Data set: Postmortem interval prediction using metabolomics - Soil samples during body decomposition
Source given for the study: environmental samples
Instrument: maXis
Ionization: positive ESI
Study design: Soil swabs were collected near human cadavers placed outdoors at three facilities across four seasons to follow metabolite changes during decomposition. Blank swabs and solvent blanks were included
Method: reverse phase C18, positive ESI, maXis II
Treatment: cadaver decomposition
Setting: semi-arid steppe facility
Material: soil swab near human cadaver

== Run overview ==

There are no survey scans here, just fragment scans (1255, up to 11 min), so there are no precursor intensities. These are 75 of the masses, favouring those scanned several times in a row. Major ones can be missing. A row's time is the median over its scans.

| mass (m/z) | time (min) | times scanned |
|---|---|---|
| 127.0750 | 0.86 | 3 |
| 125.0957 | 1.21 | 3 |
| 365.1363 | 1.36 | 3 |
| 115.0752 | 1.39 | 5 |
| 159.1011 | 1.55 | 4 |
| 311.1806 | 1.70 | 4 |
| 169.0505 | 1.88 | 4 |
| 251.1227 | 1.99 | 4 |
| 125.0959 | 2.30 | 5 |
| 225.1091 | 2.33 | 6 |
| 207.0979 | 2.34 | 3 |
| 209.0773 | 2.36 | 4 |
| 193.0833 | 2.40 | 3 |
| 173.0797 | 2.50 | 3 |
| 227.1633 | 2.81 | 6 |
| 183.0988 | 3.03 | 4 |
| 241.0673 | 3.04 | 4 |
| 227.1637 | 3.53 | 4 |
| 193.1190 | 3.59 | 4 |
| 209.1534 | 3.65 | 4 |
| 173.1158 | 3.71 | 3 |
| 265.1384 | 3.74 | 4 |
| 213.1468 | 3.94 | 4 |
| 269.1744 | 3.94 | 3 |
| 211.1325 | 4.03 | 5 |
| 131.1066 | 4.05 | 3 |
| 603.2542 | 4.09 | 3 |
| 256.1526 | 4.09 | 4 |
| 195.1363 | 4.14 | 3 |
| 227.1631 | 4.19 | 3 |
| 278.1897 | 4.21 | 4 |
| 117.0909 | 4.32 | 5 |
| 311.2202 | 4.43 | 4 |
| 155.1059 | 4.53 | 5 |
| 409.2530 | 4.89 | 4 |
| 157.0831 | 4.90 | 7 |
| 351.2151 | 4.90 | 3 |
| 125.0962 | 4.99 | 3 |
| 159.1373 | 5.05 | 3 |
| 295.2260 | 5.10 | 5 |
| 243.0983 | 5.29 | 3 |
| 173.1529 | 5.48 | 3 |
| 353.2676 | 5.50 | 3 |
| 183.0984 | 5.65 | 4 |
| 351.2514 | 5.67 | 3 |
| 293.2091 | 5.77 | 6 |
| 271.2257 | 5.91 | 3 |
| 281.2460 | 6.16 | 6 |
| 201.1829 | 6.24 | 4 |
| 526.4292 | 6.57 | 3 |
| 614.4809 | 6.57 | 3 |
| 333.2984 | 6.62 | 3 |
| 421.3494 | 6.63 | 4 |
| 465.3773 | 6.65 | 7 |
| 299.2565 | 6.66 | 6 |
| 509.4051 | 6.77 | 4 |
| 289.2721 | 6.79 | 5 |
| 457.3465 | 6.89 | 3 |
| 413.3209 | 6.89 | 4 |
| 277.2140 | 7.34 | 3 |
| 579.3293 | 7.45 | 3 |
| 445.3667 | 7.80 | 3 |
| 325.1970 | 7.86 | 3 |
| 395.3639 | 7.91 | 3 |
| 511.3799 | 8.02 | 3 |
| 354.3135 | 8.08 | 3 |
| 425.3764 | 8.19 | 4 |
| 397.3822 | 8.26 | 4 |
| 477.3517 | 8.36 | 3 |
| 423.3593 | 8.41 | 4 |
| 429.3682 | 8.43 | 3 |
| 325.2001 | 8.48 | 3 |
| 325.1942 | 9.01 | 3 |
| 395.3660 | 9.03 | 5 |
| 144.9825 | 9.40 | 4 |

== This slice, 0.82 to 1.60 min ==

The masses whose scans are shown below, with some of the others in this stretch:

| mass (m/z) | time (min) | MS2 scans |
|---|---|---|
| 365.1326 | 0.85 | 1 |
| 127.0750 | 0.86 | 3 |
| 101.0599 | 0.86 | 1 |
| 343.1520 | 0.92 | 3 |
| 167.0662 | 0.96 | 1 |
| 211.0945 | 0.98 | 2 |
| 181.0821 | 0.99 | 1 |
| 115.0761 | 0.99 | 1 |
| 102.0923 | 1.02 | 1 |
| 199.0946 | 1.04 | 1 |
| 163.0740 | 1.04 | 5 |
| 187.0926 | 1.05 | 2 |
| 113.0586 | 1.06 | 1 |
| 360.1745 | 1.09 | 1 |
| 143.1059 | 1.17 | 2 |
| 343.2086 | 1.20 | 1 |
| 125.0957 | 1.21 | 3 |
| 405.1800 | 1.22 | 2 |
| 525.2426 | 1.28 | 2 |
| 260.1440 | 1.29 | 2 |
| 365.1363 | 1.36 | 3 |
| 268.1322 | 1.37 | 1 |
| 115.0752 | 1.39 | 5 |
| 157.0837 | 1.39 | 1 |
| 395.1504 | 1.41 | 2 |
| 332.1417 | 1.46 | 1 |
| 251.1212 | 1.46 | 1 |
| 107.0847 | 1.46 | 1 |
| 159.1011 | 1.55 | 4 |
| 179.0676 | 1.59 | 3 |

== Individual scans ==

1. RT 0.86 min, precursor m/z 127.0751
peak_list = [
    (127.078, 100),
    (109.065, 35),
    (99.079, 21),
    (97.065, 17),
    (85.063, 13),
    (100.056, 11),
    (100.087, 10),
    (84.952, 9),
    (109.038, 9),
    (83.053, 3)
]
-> Mass differences fit H2O to 109.065, CH2O to 97.065. Candidate ion formulas, none certain: C7H11O2+, score 0.81. The first would be C7H10O2 as [M+H]+. If C7H11O2+: assigned product ions: 109.065 C7H9O+, 99.079 C6H11O+, 97.065 C6H9O+. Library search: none.

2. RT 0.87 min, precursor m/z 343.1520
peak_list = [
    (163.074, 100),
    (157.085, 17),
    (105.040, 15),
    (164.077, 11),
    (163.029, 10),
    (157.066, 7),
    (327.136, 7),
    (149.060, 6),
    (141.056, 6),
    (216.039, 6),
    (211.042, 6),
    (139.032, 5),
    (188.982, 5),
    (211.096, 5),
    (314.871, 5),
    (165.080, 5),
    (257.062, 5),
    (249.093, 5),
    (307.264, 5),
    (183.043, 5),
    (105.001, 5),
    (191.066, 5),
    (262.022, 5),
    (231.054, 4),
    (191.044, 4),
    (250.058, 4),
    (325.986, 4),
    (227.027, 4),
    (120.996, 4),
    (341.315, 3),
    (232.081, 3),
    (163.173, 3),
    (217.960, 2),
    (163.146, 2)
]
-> Tentatively Di(propylene glycol) dibenzoate, CC(COCC(C)OC(=O)c1ccccc1)OC(=O)c1ccccc1 or a related isomer (C20H22O5, [M+H]+).
Peak formulas, by exact mass: 141.056: C7H9O3+; 149.060: C9H9O2+; 157.066: C11H9O+; 157.085: C8H13O3+; 163.074: C10H11O2+; 183.043: C12H7O2+; 211.096: C11H15O4+; 249.093: C17H13O2+
Possible structures for C20H22O5 [M+H]+ (probability): Di(propylene glycol) dibenzoate, CC(COCC(C)OC(=O)c1ccccc1)OC(=O)c1ccccc1, p=0.43; other, p=0.57

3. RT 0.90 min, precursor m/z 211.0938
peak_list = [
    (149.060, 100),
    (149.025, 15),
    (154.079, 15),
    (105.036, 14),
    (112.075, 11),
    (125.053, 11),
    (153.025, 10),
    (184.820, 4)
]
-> Likely 2-(2-Hydroxyethoxy)ethyl benzoate, O=C(OCCOCCO)c1ccccc1 (C11H14O4, [M+H]+). This scan alone may not settle the call.
Peak formulas, by exact mass: 149.025: C8H5O3+; 149.060: C9H9O2+ (piece *CCOC(=O)c1ccccc1)
Possible structures for C11H14O4 [M+H]+ (probability): 2-(2-Hydroxyethoxy)ethyl benzoate, O=C(OCCOCCO)c1ccccc1, p=0.76; other, p=0.24

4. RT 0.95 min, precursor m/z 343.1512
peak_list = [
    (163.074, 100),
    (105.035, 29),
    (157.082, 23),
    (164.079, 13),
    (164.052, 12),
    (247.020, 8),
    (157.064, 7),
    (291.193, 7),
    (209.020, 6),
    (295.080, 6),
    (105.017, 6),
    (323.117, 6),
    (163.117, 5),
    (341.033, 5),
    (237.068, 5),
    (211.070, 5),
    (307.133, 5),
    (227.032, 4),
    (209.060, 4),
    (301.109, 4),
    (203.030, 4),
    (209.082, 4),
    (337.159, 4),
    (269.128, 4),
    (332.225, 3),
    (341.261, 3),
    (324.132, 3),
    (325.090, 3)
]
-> [M+H]+ of C20H22O5; best candidate, uncertain: Di(propylene glycol) dibenzoate, CC(COCC(C)OC(=O)c1ccccc1)OC(=O)c1ccccc1.
Peak formulas, by exact mass: 105.017: C3H5O4+; 105.035: C7H5O+; 157.064: C11H9O+; 163.074: C10H11O2+; 209.060: C14H9O2+; 227.032: C13H7O4+; 301.109: C17H17O5+; 307.133: C20H19O3+
Possible structures for C20H22O5 [M+H]+ (probability): Di(propylene glycol) dibenzoate, CC(COCC(C)OC(=O)c1ccccc1)OC(=O)c1ccccc1, p=0.54; 2-(2-benzoyloxypropoxy)propyl benzoate, CC(COC(=O)c1ccccc1)OCC(C)OC(=O)c1ccccc1, p=0.08; 3-(3-benzoyloxypropoxy)propyl benzoate, O=C(OCCCOCCCOC(=O)c1ccccc1)c1ccccc1, p=0.07; other, p=0.31

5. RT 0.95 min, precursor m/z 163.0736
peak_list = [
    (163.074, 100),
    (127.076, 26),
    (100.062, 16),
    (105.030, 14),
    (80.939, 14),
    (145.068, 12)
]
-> The ion is C10H11O2+. This scan alone may not settle the call.

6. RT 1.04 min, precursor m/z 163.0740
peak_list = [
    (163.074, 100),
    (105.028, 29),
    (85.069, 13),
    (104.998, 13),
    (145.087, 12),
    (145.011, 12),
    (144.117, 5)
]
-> Best ion formula, uncertain: C10H11O2+. This scan alone may not settle the call.

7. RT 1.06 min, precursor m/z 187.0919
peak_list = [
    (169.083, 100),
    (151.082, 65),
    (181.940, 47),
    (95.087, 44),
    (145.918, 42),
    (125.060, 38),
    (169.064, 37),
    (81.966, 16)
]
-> Mass differences fit H2O to 169.083. Low-mass fragments fit 95.087 C7H11+. Formula: undetermined. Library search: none.

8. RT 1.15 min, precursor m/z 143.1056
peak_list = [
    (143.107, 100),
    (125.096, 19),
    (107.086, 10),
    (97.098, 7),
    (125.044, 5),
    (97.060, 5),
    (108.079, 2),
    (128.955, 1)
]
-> Ion C8H15O2+, likely [M+H]+ of C8H14O2; structure open. This scan alone may not settle the call.
Peak formulas, by exact mass: 107.086: C8H11+; 125.096: C8H13O+; 143.107: precursor
Possible structures for C8H14O2 [M+H]+ (probability): CCCC1CCCC(=O)O1, p=0.31; 5,5-dimethyloxepan-2-one, CC1(C)CCOC(=O)CC1, p=0.07; 4-butyl-2-methylidene-1,3-dioxolane, C=C1OCC(CCCC)O1, p=0.07; gamma-Octanolactone, CCCCC1CCC(=O)O1, p=0.05; other, p=0.50

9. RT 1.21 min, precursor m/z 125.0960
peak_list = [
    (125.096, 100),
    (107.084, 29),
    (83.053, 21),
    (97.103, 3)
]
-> Ion C8H13O+, likely [M+H]+ of C8H12O; structure open.
Peak formulas, by exact mass: 97.103: C7H13+; 107.084: C8H11+; 125.096: precursor
Possible structures for C8H12O [M+H]+ (probability): 2,3-Dimethyl-2-cyclohexen-1-one, CC1=C(C)C(=O)CCC1, p=0.18; 3,4,4-Trimethyl-2-cyclopenten-1-one, CC1=CC(=O)CC1(C)C, p=0.04; 2-prop-2-enyl-3,6-dihydro-2H-pyran, C=CCC1CC=CCO1, p=0.04; other, p=0.74

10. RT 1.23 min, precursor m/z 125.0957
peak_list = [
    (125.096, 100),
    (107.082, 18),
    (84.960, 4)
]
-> Ion C8H13O+, likely [M+H]+ of C8H12O; structure open.

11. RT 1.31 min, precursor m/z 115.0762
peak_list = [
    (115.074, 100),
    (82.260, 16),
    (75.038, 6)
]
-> Best ion formula, uncertain: C6H11O2+. Possibly formed in the source.

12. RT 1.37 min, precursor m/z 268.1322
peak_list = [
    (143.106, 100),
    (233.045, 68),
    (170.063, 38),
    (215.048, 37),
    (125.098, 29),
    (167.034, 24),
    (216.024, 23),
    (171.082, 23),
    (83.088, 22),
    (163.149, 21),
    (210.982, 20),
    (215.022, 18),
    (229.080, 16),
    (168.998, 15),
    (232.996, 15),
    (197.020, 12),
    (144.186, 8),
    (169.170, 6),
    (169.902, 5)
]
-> Low-mass fragments fit 125.098 C8H13O+. Formula: undetermined. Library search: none.

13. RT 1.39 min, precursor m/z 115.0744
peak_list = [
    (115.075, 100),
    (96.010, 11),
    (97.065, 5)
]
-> Best ion formula, uncertain: C6H11O2+. Possibly formed in the source.

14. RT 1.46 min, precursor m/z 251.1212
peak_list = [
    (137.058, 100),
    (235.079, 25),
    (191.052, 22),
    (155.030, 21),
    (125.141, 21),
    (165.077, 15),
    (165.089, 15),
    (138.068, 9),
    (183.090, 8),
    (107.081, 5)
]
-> Candidate ion formulas, none certain: C9H19N2O6+, score 0.13. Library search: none.

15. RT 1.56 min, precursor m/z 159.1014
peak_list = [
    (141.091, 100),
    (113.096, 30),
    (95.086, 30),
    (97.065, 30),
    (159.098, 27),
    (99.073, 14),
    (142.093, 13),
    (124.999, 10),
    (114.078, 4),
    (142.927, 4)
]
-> Ion C8H15O3+, likely [M+H]+ of C8H14O3; structure open.
Peak formulas, by exact mass: 95.086: C7H11+; 97.065: C6H9O+; 113.096: C7H13O+; 141.091: C8H13O2+

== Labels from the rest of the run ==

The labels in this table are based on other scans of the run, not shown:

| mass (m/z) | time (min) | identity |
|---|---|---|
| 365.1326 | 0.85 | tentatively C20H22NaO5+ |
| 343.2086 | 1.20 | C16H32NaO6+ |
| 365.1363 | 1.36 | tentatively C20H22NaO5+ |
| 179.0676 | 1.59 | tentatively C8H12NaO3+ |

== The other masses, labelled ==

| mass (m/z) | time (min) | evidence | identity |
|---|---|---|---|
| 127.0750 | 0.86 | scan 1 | unknown |
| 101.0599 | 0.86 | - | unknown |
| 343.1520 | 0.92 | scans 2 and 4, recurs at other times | tentatively Di(propylene glycol) dibenzoate or an isomer, C20H22O5 [M+H]+, usually a lab contaminant (perhaps background, or a peak's tail) |
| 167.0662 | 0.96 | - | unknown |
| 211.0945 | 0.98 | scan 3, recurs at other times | likely 2-(2-Hydroxyethoxy)ethyl benzoate, C11H14O4 [M+H]+, usually a lab contaminant (perhaps background, or a peak's tail) |
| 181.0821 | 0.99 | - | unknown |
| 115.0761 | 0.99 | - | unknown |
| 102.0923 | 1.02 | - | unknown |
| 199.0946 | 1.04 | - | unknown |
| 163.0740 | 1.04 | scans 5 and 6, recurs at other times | probably C10H11O2+ (perhaps background, or a peak's tail) |
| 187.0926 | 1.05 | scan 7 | unknown |
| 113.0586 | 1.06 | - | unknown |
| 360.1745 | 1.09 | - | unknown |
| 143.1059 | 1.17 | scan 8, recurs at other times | probably C8H14O2 [M+H]+ (perhaps background, or a peak's tail) |
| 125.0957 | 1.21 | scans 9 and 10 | probably C8H12O [M+H]+ |
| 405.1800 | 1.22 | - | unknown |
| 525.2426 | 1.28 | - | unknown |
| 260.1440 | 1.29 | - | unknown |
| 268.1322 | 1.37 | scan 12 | unknown |
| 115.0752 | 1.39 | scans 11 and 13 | tentatively C6H11O2+ |
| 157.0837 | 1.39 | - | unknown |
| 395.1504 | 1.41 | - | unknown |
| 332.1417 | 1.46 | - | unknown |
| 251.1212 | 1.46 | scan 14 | unknown |
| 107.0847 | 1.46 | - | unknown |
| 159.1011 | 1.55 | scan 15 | probably C8H14O3 [M+H]+ |